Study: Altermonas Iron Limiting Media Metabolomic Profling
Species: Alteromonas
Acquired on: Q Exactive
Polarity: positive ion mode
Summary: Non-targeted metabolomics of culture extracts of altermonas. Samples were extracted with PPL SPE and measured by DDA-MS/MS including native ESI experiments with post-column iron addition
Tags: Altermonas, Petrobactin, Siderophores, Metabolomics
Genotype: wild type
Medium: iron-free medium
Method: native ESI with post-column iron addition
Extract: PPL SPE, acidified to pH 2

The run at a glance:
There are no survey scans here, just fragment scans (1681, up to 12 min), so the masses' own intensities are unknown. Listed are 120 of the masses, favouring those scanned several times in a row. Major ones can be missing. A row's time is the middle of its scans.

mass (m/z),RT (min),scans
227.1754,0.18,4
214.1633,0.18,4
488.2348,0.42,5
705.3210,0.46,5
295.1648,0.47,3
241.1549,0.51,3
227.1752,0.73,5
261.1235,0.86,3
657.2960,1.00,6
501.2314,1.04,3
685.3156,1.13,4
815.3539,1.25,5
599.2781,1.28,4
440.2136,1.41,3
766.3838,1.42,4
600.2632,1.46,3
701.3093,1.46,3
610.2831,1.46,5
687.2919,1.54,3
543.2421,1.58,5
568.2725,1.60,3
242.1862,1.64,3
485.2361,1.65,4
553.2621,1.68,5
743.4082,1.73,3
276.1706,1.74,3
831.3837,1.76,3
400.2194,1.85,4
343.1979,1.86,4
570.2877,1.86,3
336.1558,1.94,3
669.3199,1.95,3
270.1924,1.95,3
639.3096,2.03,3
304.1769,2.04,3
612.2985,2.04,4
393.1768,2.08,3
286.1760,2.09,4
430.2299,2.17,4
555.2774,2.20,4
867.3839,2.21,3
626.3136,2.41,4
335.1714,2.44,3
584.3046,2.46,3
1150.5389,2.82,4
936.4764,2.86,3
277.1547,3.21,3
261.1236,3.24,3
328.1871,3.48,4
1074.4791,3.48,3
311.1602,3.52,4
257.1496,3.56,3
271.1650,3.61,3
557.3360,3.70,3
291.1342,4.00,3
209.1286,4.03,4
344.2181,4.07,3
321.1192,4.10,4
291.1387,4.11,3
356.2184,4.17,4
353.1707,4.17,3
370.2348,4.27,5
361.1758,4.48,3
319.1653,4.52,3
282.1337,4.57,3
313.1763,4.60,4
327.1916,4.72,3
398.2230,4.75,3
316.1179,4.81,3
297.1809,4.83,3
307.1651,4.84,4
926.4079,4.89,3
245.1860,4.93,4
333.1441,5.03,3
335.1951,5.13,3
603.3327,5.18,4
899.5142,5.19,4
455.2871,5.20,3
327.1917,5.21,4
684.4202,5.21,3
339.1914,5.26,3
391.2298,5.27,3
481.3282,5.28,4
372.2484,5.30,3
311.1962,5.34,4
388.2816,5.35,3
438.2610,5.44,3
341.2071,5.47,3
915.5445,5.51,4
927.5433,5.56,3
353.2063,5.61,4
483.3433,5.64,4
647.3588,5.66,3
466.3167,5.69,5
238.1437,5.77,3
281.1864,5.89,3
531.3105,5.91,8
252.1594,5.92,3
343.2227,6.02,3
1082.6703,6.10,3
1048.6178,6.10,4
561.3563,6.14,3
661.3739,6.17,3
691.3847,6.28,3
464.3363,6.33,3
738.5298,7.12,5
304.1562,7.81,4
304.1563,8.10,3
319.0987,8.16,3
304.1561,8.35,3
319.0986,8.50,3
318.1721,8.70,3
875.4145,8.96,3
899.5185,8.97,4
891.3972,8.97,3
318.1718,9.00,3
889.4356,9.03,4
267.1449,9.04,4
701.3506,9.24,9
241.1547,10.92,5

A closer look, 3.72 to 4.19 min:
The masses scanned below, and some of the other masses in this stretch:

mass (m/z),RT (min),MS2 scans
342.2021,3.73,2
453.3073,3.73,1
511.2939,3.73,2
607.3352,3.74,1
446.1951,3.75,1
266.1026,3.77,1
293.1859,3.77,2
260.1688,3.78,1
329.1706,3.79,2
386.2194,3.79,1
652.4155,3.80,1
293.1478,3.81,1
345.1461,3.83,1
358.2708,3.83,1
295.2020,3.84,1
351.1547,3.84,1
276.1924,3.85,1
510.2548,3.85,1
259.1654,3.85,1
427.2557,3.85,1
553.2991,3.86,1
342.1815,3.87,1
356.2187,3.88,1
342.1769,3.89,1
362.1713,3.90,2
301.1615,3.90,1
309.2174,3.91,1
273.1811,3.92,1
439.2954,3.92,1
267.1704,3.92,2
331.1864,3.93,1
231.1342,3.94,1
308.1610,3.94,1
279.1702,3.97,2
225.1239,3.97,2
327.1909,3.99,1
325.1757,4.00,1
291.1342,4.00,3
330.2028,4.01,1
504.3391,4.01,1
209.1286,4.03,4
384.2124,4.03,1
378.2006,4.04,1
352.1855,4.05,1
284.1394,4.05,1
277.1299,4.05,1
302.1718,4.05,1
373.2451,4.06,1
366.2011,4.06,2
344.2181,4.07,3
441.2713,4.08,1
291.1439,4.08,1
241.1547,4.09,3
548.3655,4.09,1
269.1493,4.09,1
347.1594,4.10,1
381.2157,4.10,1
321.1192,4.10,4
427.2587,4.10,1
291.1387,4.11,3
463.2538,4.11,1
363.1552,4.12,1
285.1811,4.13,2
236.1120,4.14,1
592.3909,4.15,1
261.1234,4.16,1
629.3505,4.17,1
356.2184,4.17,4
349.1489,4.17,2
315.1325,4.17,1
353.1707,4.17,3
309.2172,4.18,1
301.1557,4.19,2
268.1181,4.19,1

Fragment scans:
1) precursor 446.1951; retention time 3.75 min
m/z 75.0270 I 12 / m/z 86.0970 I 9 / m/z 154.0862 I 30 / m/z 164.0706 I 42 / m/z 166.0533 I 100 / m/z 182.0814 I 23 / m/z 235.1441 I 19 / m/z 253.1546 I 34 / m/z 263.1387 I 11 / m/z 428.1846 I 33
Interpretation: Precursor loses H2O to 428.1846. Tentative formulas, best first: C19H32N3O7S+ 0.59. The first would be C19H31N3O7S as [M+H]+. Under C19H32N3O7S+: assigned product ions: 428.1846 C19H30N3O6S+, 263.1387 C14H19N2O3+, 253.1546 C13H21N2O3+, 235.1441 C13H19N2O2+, 182.0814 C9H12NO3+, 166.0533 C5H12NO3S+, 164.0706 C9H10NO2+, 154.0862 C8H12NO2+, 86.0970 C5H12N+, 75.0270 C3H7S+. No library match.

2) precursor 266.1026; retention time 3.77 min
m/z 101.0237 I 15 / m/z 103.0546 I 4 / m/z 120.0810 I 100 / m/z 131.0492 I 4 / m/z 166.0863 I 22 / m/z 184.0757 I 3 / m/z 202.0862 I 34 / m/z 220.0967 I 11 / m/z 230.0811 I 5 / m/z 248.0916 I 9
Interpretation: Likely N-succinyl-phenylalanine, O=C(O)CCC(=O)NC(Cc1ccccc1)C(=O)O (C13H15NO5, [M+H]+). Confidence 0.74.
Candidates for C13H15NO5 [M+H]+, with the chance of each: N-succinyl-phenylalanine, O=C(O)CCC(=O)NC(Cc1ccccc1)C(=O)O 0.74; not listed 0.26
Peak formulas, by exact mass: 101.0237 C4H5O3+ (piece *C(=O)CCC(=O)O); 120.0810 C8H10N+ phenylalanine immonium; 131.0492 C9H7O+; 166.0863 C9H12NO2+ (piece *NC(Cc1ccccc1)C(=O)O); 202.0862 C12H12NO2+; 220.0967 C12H14NO3+; 230.0811 C13H12NO3+; 248.0916 C13H14NO4+

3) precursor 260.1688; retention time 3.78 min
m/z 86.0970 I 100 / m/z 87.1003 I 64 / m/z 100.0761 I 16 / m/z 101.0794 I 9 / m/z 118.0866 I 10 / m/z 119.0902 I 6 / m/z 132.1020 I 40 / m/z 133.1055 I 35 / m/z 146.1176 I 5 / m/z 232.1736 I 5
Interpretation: Ion C12H23N2O4+, likely [M+H]+ of C12H22N2O4; structure open. The selected precursor is its M+1 isotope peak. Confidence 0.91.

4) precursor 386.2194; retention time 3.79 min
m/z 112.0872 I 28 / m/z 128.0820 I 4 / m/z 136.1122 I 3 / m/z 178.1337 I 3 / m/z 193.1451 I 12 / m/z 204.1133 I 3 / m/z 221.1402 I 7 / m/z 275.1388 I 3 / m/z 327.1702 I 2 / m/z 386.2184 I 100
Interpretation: Ion C20H28N5O3+, likely [M+H]+ of C20H27N5O3; structure open. Confidence 0.75.
Peak formulas, by exact mass: 112.0872 C5H10N3+; 128.0820 C5H10N3O+; 136.1122 C9H14N+; 178.1337 C10H16N3+; 193.1451 C10H17N4+; 204.1133 C11H14N3O+; 275.1388 C15H19N2O3+; 327.1702 C19H23N2O3+; 386.2184 precursor

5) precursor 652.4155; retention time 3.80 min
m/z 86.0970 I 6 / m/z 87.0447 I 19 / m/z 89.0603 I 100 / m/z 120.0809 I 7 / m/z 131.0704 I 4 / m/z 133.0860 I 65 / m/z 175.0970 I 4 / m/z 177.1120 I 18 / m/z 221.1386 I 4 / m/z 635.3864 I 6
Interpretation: Ion formula probably C28H62NO15+. Confidence 0.90.
Peak formulas, by exact mass: 87.0447 C4H7O2+; 89.0603 C4H9O2+; 131.0704 C6H11O3+; 133.0860 C6H13O3+; 177.1120 C8H17O4+; 221.1386 C10H21O5+; 635.3864 C28H59O15+

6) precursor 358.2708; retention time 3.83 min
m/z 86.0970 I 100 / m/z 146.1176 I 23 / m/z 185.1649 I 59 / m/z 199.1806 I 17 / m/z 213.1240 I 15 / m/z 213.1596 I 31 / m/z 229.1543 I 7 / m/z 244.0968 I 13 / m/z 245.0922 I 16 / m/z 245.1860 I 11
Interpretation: Ion C18H36N3O4+, likely [M+H]+ of C18H35N3O4; structure open. Confidence 0.90.
Peak formulas, by exact mass: 86.0970 C5H12N+; 146.1176 C7H16NO2+; 185.1649 C10H21N2O+; 199.1806 C11H23N2O+; 213.1240 C10H17N2O3+; 213.1596 C11H21N2O2+; 229.1543 C11H21N2O3+; 245.1860 C12H25N2O3+

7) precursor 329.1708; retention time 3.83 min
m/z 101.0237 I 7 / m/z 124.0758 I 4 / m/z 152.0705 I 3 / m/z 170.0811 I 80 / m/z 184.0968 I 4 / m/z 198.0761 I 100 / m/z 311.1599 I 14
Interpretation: Ion C15H25N2O6+, likely [M+H]+ of C15H24N2O6; structure open. Confidence 1.00.
Candidates for C15H24N2O6 [M+H]+, with the chance of each: CCC(C)C(NC(=O)C1CCCN1C(=O)CCC(=O)O)C(=O)O (in silico) 0.14; CC(C)CC(NC(=O)C1CCCN1C(=O)CCC(=O)O)C(=O)O (in silico) 0.06; not listed 0.80
Peak formulas, by exact mass: 101.0237 C4H5O3+; 170.0811 C8H12NO3+; 198.0761 C9H12NO4+; 311.1599 C15H23N2O5+

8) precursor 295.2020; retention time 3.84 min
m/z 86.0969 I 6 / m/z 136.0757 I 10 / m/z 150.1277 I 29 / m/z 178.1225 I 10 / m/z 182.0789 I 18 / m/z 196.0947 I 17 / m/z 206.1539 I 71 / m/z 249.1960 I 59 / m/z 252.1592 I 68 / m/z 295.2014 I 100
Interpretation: Composition C16H27N2O3+; not identified further. Confidence 0.99.
Peak formulas, by exact mass: 86.0969 C5H12N+; 136.0757 C8H10NO+; 150.1277 C10H16N+; 178.1225 C11H16NO+; 206.1539 C13H20NO+; 249.1960 C15H25N2O+; 252.1592 C14H22NO3+; 295.2014 precursor

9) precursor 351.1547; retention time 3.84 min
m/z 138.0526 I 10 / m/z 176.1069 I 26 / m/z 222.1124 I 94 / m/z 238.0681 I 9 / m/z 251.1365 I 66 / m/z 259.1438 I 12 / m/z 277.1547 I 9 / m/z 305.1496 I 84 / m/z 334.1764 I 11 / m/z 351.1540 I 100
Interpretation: Ion C15H24N2NaO6+, likely [M+Na]+ of C15H24N2O6; structure open. Confidence 0.92.
Peak formulas, by exact mass: 138.0526 C5H9NNaO2+; 176.1069 C11H14NO+; 222.1124 C12H16NO3+; 238.0681 C9H13NNaO5+; 251.1365 C11H20N2NaO3+; 259.1438 C15H19N2O2+; 277.1547 C15H21N2O3+; 351.1540 precursor

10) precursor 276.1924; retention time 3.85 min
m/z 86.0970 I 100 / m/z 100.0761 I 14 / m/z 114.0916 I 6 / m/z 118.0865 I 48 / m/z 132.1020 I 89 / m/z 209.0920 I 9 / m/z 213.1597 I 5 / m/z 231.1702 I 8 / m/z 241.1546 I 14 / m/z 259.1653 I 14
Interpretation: Ion C12H26N3O4+, likely [M+NH4]+ of C12H22N2O4; structure open. Confidence 0.71.
Candidates for C12H22N2O4 [M+NH4]+, with the chance of each: CCC(C)C(NC(=O)C(NC=O)C(C)C)C(=O)O (in silico) 0.06; CC(C)CC(NC(=O)C(NC=O)C(C)C)C(=O)O (in silico) 0.05; not listed 0.89
Peak formulas, by exact mass: 86.0970 C5H12N+; 100.0761 C5H10NO+; 114.0916 C6H12NO+; 118.0865 C5H12NO2+; 132.1020 C6H14NO2+; 213.1597 C11H21N2O2+; 231.1702 C11H23N2O3+; 241.1546 C12H21N2O3+; 259.1653 C12H23N2O4+

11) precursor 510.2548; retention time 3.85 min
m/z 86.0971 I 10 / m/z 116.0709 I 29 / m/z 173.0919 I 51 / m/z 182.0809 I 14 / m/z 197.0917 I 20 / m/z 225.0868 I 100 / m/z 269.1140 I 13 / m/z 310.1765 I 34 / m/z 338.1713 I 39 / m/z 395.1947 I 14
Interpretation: By mass alone: 173.0919 C7H13N2O3+, 116.0709 C5H10NO2+, 86.0971 C5H12N+. Formula: undetermined. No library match.

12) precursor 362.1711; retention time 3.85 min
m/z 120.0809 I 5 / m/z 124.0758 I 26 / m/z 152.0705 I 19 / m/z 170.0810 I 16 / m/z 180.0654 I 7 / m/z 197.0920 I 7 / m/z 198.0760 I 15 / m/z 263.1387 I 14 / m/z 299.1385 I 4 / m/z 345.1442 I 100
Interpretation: Composition C18H24N3O5+; not identified further. Confidence 0.99.
Peak formulas, by exact mass: 120.0809 C8H10N+; 124.0758 C7H10NO+; 152.0705 C8H10NO2+; 170.0810 C8H12NO3+; 180.0654 C9H10NO3+; 197.0920 C9H13N2O3+; 198.0760 C9H12NO4+; 263.1387 C14H19N2O3+; 299.1385 C17H19N2O3+; 345.1442 C18H21N2O5+

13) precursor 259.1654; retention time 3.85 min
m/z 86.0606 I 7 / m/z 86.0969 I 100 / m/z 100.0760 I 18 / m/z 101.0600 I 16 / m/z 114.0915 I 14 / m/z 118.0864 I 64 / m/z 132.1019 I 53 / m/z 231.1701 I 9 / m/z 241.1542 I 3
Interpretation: Comes out with scan 10, and the two masses fit one molecule, C12H22N2O4, as [M+NH4]+ there and [M+H]+ here. So this ion is probably C12H23N2O4+.
Peak formulas, by exact mass: 86.0606 C4H8NO+; 86.0969 C5H12N+; 100.0760 C5H10NO+; 101.0600 C5H9O2+; 114.0915 C6H12NO+; 118.0864 C5H12NO2+; 132.1019 C6H14NO2+; 231.1701 C11H23N2O3+

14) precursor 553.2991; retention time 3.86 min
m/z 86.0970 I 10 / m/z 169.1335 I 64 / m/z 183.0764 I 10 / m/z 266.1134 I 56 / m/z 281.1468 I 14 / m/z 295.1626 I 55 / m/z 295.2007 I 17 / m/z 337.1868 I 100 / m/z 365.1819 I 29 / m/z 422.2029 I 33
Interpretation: Ion C25H41N6O8+, likely [M+H]+ of C25H40N6O8; structure open. Confidence 0.96.
Peak formulas, by exact mass: 86.0970 C5H12N+; 169.1335 C9H17N2O+; 183.0764 C8H11N2O3+; 266.1134 C12H16N3O4+; 295.2007 C16H27N2O3+; 365.1819 C17H25N4O5+; 422.2029 C19H28N5O6+

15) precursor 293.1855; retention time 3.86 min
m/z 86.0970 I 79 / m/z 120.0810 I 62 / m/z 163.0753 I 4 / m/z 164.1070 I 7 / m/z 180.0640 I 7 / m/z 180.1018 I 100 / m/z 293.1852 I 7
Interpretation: [M+H]+ of C16H24N2O3; probably COC(=O)C(Cc1ccccc1)NC(=O)C(N)CC(C)C or a near isomer. Confidence 0.70. Class: Carboxylic acids and derivatives.
Peak formulas, by exact mass: 86.0970 C5H12N+; 120.0810 C8H10N+; 164.1070 C10H14NO+; 180.1018 C10H14NO2+; 293.1852 precursor

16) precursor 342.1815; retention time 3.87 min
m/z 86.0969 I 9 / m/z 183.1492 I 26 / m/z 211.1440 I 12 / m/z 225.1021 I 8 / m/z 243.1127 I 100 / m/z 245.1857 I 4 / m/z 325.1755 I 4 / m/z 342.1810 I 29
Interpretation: Ion C19H24N3O3+, likely [M+H]+ of C19H23N3O3; structure open. Confidence 0.73.
Peak formulas, by exact mass: 86.0969 C5H12N+; 183.1492 C10H19N2O+; 211.1440 C11H19N2O2+; 225.1021 C14H13N2O+; 243.1127 C14H15N2O2+; 342.1810 precursor

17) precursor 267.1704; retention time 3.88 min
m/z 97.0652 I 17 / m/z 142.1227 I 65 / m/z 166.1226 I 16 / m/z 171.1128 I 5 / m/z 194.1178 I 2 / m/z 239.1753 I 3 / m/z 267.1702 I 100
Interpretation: Composition C14H23N2O3+; not identified further. Confidence 0.98.
Peak formulas, by exact mass: 97.0652 C6H9O+; 142.1227 C8H16NO+; 166.1226 C10H16NO+; 171.1128 C8H15N2O2+; 239.1753 C13H23N2O2+; 267.1702 precursor

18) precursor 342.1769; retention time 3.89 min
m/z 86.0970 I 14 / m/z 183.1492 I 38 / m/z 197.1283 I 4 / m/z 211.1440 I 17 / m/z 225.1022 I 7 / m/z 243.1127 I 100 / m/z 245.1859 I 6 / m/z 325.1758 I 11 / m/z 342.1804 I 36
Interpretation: By mass alone: 86.0970 C5H12N+. Formula: undetermined. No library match.

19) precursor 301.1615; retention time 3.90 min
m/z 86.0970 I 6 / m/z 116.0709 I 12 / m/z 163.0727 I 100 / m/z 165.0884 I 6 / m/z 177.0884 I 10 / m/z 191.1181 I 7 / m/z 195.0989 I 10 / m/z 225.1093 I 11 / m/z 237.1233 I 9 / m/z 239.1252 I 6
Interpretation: Ion C11H21N6O4+, likely [M+H]+ of C11H20N6O4; structure open. Confidence 0.91.
Candidates, with the chance of each: COCNc1nc(N(CO)COC)nc(N(CO)COC)n1 as [M+H-H2O]+ 0.18; COCNc1nc(NC(C)=O)nc(N(COC)COC)n1 as [M+H]+ 0.07; COCN(CO)c1nc(NCO)nc(N(COC)COC)n1 as [M+H-H2O]+ 0.06; COCNc1nc(N(C)COC)nc(N(C=O)COC)n1 as [M+H]+ 0.04; not listed 0.65
Peak formulas, by exact mass: 86.0970 C5H12N+; 116.0709 C5H10NO2+; 163.0727 C6H7N6+; 165.0884 C6H9N6+; 195.0989 C7H11N6O+; 225.1093 C8H13N6O2+; 239.1252 C9H15N6O2+

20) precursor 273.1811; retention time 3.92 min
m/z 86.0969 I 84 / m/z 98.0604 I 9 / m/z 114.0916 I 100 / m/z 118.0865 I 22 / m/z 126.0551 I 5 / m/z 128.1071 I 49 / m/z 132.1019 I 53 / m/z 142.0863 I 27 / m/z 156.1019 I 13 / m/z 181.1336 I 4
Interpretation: Ion C13H25N2O4+, likely [M+H]+ of C13H24N2O4; structure open. Confidence 0.98. Class: Carboxylic acids and derivatives.
Candidates for C13H24N2O4 [M+H]+, with the chance of each: CC(=O)NC(CC(C)C)C(=O)NC(C(=O)O)C(C)C 0.05; CCC(C)C(NC(C)=O)C(=O)NC(C(=O)O)C(C)C (in silico) 0.05; CC(=O)NC(C(=O)NC(CC(C)C)C(=O)O)C(C)C 0.04; not listed 0.86
Peak formulas, by exact mass: 86.0969 C5H12N+; 98.0604 C5H8NO+; 114.0916 C6H12NO+; 118.0865 C5H12NO2+; 126.0551 C6H8NO2+; 128.1071 C7H14NO+; 132.1019 C6H14NO2+; 142.0863 C7H12NO2+; 156.1019 C8H14NO2+; 181.1336 C10H17N2O+

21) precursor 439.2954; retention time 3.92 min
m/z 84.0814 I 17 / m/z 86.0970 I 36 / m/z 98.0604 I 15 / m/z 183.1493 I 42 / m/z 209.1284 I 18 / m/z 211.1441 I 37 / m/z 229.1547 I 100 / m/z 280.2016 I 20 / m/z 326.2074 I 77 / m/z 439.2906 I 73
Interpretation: By mass alone: 98.0604 C5H8NO+, 86.0970 C5H12N+, 84.0814 C5H10N+. Formula: undetermined. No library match.

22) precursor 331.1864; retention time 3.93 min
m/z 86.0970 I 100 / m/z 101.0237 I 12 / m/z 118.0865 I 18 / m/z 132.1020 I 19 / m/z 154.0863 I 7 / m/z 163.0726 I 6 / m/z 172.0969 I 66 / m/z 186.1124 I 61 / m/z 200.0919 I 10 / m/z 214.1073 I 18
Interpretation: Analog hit: 2-(3-carboxypropanoylamino)-3-methylpentanoic acid | CCC(C)C(NC(=O)CCC(=O)O)C(=O)O | [M+H]+ | delta +99.0684 | +C5H9NO. Ion C15H27N2O6+, neutral C15H26N2O6. The link is tentative.
Peak formulas, by exact mass: 86.0970 C5H12N+; 101.0237 C4H5O3+; 132.1020 C6H14NO2+; 154.0863 C8H12NO2+; 172.0969 C8H14NO3+; 186.1124 C9H16NO3+; 200.0919 C9H14NO4+; 214.1073 C10H16NO4+

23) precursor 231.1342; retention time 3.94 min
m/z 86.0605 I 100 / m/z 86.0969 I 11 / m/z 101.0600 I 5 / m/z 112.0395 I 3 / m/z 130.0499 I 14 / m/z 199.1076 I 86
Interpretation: Ion C10H19N2O4+, likely [M+H]+ of C10H18N2O4; structure open. Confidence 0.91.
Peak formulas, by exact mass: 86.0605 C4H8NO+; 86.0969 C5H12N+; 101.0600 C5H9O2+; 130.0499 C5H8NO3+; 199.1076 C9H15N2O3+

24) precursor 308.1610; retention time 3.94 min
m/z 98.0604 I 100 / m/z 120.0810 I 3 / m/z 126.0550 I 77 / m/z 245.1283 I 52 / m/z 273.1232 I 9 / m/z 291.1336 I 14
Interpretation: Composition C15H22N3O4+; not identified further. Confidence 0.98.
Peak formulas, by exact mass: 98.0604 C5H8NO+; 126.0550 C6H8NO2+; 245.1283 C14H17N2O2+; 273.1232 C15H17N2O3+; 291.1336 C15H19N2O4+

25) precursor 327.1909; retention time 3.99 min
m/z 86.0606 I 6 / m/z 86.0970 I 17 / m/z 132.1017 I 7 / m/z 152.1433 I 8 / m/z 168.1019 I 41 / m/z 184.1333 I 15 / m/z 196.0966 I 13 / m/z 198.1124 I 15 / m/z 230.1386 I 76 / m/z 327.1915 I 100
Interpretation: Ion C16H27N2O5+, likely [M+H]+ of C16H26N2O5; structure open. Confidence 0.89.
Peak formulas, by exact mass: 86.0606 C4H8NO+; 86.0970 C5H12N+; 132.1017 C6H14NO2+; 152.1433 C10H18N+; 168.1019 C9H14NO2+; 184.1333 C10H18NO2+; 196.0966 C10H14NO3+; 198.1124 C10H16NO3+; 230.1386 C11H20NO4+; 327.1915 precursor

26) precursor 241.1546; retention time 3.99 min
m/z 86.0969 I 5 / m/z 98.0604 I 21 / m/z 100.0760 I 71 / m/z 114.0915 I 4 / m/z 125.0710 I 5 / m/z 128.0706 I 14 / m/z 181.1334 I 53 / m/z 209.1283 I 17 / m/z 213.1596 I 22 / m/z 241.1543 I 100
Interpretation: Ion C12H21N2O3+, likely [M+H]+ of C12H20N2O3; structure open. Confidence 0.86.
Candidates for C12H20N2O3 [M+H]+, with the chance of each: Gallaecimonamide B, COC12CCCN1C(=O)C(CC(C)C)NC2=O 0.21; Methylcordysinin A, COC1CCC2C(=O)NC(CC(C)C)C(=O)N12 0.13; not listed 0.66
Peak formulas, by exact mass: 86.0969 C5H12N+; 98.0604 C5H8NO+; 100.0760 C5H10NO+; 114.0915 C6H12NO+; 125.0710 C6H9N2O+; 128.0706 C6H10NO2+; 181.1334 C10H17N2O+; 209.1283 C11H17N2O2+; 213.1596 C11H21N2O2+; 241.1543 precursor

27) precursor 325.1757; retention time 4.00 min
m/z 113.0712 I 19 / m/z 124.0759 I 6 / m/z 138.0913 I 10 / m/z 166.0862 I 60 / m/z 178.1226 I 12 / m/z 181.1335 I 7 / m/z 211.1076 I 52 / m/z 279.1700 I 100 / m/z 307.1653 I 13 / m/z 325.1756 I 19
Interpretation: Ion C16H25N2O5+, likely [M+H]+ of C16H24N2O5; structure open. Confidence 0.74. Class: Carboxylic acids and derivatives.
Peak formulas, by exact mass: 113.0712 C5H9N2O+; 124.0759 C7H10NO+; 138.0913 C8H12NO+; 166.0862 C9H12NO2+; 178.1226 C11H16NO+; 181.1335 C10H17N2O+; 211.1076 C10H15N2O3+; 279.1700 C15H23N2O3+; 307.1653 C16H23N2O4+; 325.1756 precursor

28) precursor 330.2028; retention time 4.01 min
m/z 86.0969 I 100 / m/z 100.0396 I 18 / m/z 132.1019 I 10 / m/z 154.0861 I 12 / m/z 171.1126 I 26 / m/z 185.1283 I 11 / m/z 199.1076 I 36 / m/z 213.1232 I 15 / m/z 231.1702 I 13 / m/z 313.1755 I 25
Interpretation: Ion C15H28N3O5+, likely [M+H]+ of C15H27N3O5; structure open. Confidence 0.73.
Peak formulas, by exact mass: 86.0969 C5H12N+; 100.0396 C4H6NO2+; 132.1019 C6H14NO2+; 154.0861 C8H12NO2+; 171.1126 C8H15N2O2+; 185.1283 C9H17N2O2+; 199.1076 C9H15N2O3+; 213.1232 C10H17N2O3+; 231.1702 C11H23N2O3+; 313.1755 C15H25N2O5+

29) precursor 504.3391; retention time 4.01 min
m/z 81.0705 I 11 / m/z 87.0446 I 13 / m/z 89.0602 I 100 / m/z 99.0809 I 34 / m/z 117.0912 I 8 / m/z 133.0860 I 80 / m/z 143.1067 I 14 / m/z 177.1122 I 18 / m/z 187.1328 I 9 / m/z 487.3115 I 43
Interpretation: Ion C22H50NO11+, likely [M+NH4]+ of C22H46O11; structure open. Confidence 0.99.
Peak formulas, by exact mass: 81.0705 C6H9+; 87.0446 C4H7O2+; 89.0602 C4H9O2+; 99.0809 C6H11O+; 117.0912 C6H13O2+; 133.0860 C6H13O3+; 143.1067 C8H15O2+; 177.1122 C8H17O4+; 187.1328 C10H19O3+; 487.3115 C22H47O11+

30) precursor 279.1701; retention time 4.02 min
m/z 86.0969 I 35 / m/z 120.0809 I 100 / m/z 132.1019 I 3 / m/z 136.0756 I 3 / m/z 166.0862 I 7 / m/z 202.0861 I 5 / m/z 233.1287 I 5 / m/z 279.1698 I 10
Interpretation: Composition C15H23N2O3+; not identified further. Confidence 1.00. Class: Carboxylic acids and derivatives.
Peak formulas, by exact mass: 86.0969 C5H12N+; 120.0809 C8H10N+; 166.0862 C9H12NO2+; 202.0861 C12H12NO2+; 233.1287 C13H17N2O2+; 279.1698 precursor

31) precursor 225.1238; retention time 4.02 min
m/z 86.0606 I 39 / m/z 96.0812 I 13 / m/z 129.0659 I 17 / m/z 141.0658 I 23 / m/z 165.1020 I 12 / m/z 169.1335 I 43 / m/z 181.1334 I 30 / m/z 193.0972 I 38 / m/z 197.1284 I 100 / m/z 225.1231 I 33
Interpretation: Ion formula probably C11H17N2O3+. Confidence 0.76.
Peak formulas, by exact mass: 86.0606 C4H8NO+; 96.0812 C6H10N+; 129.0659 C5H9N2O2+; 141.0658 C6H9N2O2+; 165.1020 C9H13N2O+; 169.1335 C9H17N2O+; 181.1334 C10H17N2O+; 193.0972 C10H13N2O2+; 197.1284 C10H17N2O2+; 225.1231 precursor

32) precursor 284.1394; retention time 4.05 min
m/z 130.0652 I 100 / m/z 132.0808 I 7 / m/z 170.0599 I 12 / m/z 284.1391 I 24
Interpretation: [M+H]+ of cyclo(L-Trp-L-Pro) (C16H17N3O2); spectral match. O=C1NC(Cc2c[nH]c3ccccc23)C(=O)N2CCCC12.
Peak formulas, by exact mass: 130.0652 C9H8N+ indolylmethyl (quinolinium); 132.0808 C9H10N+ (piece *Cc1c[nH]c2ccccc12); 170.0599 C11H8NO+; 284.1391 precursor

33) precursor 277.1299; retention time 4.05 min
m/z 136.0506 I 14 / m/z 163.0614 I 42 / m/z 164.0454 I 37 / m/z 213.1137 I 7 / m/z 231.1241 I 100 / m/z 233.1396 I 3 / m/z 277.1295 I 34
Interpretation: Composition C13H17N4O3+; not identified further. Confidence 0.95. Class: Carboxylic acids and derivatives.
Peak formulas, by exact mass: 136.0506 C6H6N3O+; 163.0614 C7H7N4O+; 164.0454 C7H6N3O2+; 213.1137 C12H13N4+; 231.1241 C12H15N4O+; 277.1295 precursor

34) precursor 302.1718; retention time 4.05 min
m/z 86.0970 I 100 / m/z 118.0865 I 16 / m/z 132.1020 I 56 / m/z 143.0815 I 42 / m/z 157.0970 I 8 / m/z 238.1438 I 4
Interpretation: Ion C13H24N3O5+, likely [M+H]+ of C13H23N3O5; structure open. Confidence 0.98. Class: Carboxylic acids and derivatives.
Peak formulas, by exact mass: 86.0970 C5H12N+; 118.0865 C5H12NO2+; 132.1020 C6H14NO2+; 143.0815 C6H11N2O2+; 157.0970 C7H13N2O2+

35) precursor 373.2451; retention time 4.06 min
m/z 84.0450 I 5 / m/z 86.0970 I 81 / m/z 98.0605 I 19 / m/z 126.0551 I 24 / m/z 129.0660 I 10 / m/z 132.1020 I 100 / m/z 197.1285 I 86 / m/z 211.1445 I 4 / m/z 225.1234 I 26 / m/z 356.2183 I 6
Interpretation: Ion C17H33N4O5+, likely [M+H]+ of C17H32N4O5; structure open. Confidence 0.87.
Peak formulas, by exact mass: 84.0450 C4H6NO+; 86.0970 C5H12N+; 98.0605 C5H8NO+; 126.0551 C6H8NO2+; 129.0660 C5H9N2O2+; 132.1020 C6H14NO2+; 197.1285 C10H17N2O2+; 211.1445 C11H19N2O2+; 225.1234 C11H17N2O3+; 356.2183 C17H30N3O5+

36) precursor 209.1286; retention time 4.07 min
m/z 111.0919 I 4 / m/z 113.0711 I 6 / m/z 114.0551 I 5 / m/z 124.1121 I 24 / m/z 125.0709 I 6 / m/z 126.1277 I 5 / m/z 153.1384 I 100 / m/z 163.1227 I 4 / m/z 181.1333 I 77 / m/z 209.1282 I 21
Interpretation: Composition C11H17N2O2+; not identified further. Confidence 0.94.
Peak formulas, by exact mass: 113.0711 C5H9N2O+; 114.0551 C5H8NO2+; 124.1121 C8H14N+; 125.0709 C6H9N2O+; 126.1277 C8H16N+; 153.1384 C9H17N2+; 163.1227 C10H15N2+; 181.1333 C10H17N2O+; 209.1282 precursor

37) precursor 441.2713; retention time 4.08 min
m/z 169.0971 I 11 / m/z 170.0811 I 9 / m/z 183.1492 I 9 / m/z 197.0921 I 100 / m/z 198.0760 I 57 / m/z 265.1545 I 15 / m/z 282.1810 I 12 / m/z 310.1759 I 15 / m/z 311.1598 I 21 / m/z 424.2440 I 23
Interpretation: Ion C21H37N4O6+, likely [M+H]+ of C21H36N4O6; structure open. Confidence 0.94.
Peak formulas, by exact mass: 169.0971 C8H13N2O2+; 170.0811 C8H12NO3+; 183.1492 C10H19N2O+; 197.0921 C9H13N2O3+; 198.0760 C9H12NO4+; 265.1545 C14H21N2O3+; 282.1810 C14H24N3O3+; 310.1759 C15H24N3O4+; 311.1598 C15H23N2O5+; 424.2440 C21H34N3O6+

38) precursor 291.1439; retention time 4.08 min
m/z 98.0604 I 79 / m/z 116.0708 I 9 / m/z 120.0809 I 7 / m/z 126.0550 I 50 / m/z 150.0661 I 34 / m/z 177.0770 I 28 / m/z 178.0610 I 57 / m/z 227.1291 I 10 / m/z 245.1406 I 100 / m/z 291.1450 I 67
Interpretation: Ion C14H19N4O3+, likely [M+H]+ of C14H18N4O3; structure open. Confidence 0.97.
Peak formulas, by exact mass: 98.0604 C5H8NO+; 116.0708 C5H10NO2+; 120.0809 C8H10N+; 126.0550 C6H8NO2+; 150.0661 C7H8N3O+; 177.0770 C8H9N4O+; 178.0610 C8H8N3O2+; 227.1291 C13H15N4+; 245.1406 C13H17N4O+; 291.1450 precursor

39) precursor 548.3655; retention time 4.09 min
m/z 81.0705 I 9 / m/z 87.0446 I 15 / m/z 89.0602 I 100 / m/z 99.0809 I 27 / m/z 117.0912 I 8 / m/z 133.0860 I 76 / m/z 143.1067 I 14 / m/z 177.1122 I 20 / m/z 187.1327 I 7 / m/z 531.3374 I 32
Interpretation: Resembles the [M+NH4]+ spectrum of dodecaethylene glycol (OCCOCCOCCOCCOCCOCCOCCOCCOCCOCCOCCOCCO, m/z 564.3590); the precursor differs by -O. Formula C24H50O12, [M+NH4]+. The formula is firmer than the structure.
Peak formulas, by exact mass: 87.0446 C4H7O2+; 89.0602 C4H9O2+; 117.0912 C6H13O2+; 133.0860 C6H13O3+; 177.1122 C8H17O4+; 531.3374 C24H51O12+

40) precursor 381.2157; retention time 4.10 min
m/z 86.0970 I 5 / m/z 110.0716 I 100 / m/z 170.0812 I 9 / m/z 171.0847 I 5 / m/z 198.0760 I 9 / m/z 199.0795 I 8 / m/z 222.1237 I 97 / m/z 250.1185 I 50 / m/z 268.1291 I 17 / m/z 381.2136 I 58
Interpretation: Ion C18H29N4O5+, likely [M+H]+ of C18H28N4O5; structure open. Confidence 0.97. Class: Carboxylic acids and derivatives.
Peak formulas, by exact mass: 86.0970 C5H12N+; 110.0716 C5H8N3+; 170.0812 C8H12NO3+; 198.0760 C9H12NO4+; 222.1237 C11H16N3O2+; 250.1185 C12H16N3O3+; 268.1291 C12H18N3O4+; 381.2136 precursor

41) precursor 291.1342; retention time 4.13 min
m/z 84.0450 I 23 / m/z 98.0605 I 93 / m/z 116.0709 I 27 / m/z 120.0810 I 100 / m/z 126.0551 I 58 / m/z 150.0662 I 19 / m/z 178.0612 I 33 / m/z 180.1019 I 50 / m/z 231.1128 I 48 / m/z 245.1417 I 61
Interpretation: Ion C15H19N2O4+, likely [M+H]+ of C15H18N2O4; structure open. Confidence 0.90.
Candidates for C15H18N2O4 [M+H]+, with the chance of each: O=CN1CCCC1C(=O)NC(Cc1ccccc1)C(=O)O (in silico) 0.11; O=C(CN1CCCC1=O)NC(Cc1ccccc1)C(=O)O 0.07; not listed 0.82
Peak formulas, by exact mass: 84.0450 C4H6NO+; 98.0605 C5H8NO+; 116.0709 C5H10NO2+; 120.0810 C8H10N+; 126.0551 C6H8NO2+; 180.1019 C10H14NO2+; 231.1128 C13H15N2O2+

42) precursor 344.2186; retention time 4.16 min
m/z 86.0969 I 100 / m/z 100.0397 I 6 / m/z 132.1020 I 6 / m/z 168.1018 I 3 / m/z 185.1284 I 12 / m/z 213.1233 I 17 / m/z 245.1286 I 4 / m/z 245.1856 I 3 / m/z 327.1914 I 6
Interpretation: Appears at about the same time as scan 25, and together they fit one molecule, C16H26N2O5, as [M+H]+ there and [M+NH4]+ here. So this ion is probably C16H30N3O5+.
Peak formulas, by exact mass: 86.0969 C5H12N+; 100.0397 C4H6NO2+; 132.1020 C6H14NO2+; 185.1284 C9H17N2O2+; 213.1233 C10H17N2O3+; 327.1914 C16H27N2O5+

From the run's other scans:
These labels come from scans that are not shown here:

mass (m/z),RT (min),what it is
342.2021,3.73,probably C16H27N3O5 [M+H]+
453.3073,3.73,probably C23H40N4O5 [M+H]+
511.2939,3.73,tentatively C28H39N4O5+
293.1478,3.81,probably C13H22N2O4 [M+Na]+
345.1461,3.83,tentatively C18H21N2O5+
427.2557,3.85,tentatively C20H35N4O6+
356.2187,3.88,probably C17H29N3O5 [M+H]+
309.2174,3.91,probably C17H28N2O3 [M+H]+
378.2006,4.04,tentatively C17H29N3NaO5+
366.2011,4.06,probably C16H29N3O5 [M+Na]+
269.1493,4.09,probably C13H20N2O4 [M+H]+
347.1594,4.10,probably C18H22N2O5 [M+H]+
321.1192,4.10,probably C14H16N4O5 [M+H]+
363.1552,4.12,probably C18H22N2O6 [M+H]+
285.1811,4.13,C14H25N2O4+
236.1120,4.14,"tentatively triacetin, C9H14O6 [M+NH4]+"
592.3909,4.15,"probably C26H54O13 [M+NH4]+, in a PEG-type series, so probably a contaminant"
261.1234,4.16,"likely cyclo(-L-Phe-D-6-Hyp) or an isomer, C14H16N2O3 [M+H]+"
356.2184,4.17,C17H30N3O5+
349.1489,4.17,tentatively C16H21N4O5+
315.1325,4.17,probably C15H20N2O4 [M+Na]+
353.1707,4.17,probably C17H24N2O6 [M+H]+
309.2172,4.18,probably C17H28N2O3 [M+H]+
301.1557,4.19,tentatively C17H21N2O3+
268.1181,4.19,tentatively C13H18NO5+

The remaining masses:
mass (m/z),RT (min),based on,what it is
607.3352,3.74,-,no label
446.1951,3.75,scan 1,no label
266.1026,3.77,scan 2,"likely N-succinyl-phenylalanine, C13H15NO5 [M+H]+"
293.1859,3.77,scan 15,"likely COC(=O)C(Cc1ccccc1)NC(=O)C(N)CC(C)C or an isomer, C16H24N2O3 [M+H]+"
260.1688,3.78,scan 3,perhaps an isotope peak of C12H23N2O4+
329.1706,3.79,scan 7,probably C15H24N2O6 [M+H]+
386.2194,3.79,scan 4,probably C20H27N5O3 [M+H]+
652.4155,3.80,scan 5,tentatively C28H62NO15+
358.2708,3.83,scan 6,probably C18H35N3O4 [M+H]+
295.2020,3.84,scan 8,C16H27N2O3+
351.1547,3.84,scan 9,probably C15H24N2O6 [M+Na]+
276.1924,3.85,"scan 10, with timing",probably [M+NH4]+ of the molecule that gives 259.1654 (C12H22N2O4)
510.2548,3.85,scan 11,no label
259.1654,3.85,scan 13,probably C12H22N2O4 [M+H]+
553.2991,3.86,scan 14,probably C25H40N6O8 [M+H]+
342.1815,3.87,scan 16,probably C19H23N3O3 [M+H]+
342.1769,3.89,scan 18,no label
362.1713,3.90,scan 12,C18H24N3O5+
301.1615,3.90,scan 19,probably C11H20N6O4 [M+H]+
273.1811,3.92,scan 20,probably C13H24N2O4 [M+H]+
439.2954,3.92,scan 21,no label
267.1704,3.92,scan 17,C14H23N2O3+
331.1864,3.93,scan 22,probably C15H26N2O6 [M+H]+
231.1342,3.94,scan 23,probably C10H18N2O4 [M+H]+
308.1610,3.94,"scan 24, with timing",probably [M+NH4]+ of the molecule that gives 291.1342 (C15H18N2O4)
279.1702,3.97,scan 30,C15H23N2O3+
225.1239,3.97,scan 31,tentatively C11H17N2O3+
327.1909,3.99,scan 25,probably C16H26N2O5 [M+H]+
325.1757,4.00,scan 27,probably C16H24N2O5 [M+H]+
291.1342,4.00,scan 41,probably C15H18N2O4 [M+H]+
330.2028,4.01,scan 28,probably C15H27N3O5 [M+H]+
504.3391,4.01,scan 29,"probably C22H46O11 [M+NH4]+, in a PEG-type series, so probably a contaminant"
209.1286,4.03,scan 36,C11H17N2O2+
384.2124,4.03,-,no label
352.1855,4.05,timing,probably [M+Na]+ of the molecule that gives 330.2028 (C15H27N3O5)
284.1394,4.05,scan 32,"putatively cyclo(L-Trp-L-Pro), C16H17N3O2 [M+H]+"
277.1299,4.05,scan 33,C13H17N4O3+
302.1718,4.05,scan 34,probably C13H23N3O5 [M+H]+
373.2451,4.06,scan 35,probably C17H32N4O5 [M+H]+
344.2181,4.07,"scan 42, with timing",probably [M+NH4]+ of the molecule that gives 327.1909 (C16H26N2O5)
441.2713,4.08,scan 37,probably C21H36N4O6 [M+H]+
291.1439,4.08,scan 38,probably C14H18N4O3 [M+H]+
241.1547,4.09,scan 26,probably C12H20N2O3 [M+H]+
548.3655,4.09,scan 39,"probably C24H50O12 [M+NH4]+, in a PEG-type series, so probably a contaminant"
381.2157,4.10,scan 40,probably C18H28N4O5 [M+H]+
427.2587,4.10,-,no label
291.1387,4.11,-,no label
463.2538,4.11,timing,probably [M+Na]+ of the molecule that gives 441.2713 (C21H36N4O6)
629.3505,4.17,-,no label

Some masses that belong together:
- At 3.85 min, 2 masses probably come from one molecule, C12H22N2O4: 259.1654 [M+H]+ and 276.1924 [M+NH4]+.
- At 3.99 min, 2 masses probably come from one molecule, C16H26N2O5: 327.1909 [M+H]+ and 344.2181 [M+NH4]+.
- At 4.00 min, 2 masses probably come from one molecule, C15H18N2O4: 291.1342 [M+H]+ and 308.1610 [M+NH4]+.
- At 4.01 min, 2 masses probably come from one molecule, C15H27N3O5: 330.2028 [M+H]+ and 352.1855 [M+Na]+.
- At 4.08 min, 2 masses probably come from one molecule, C21H36N4O6: 441.2713 [M+H]+ and 463.2538 [M+Na]+.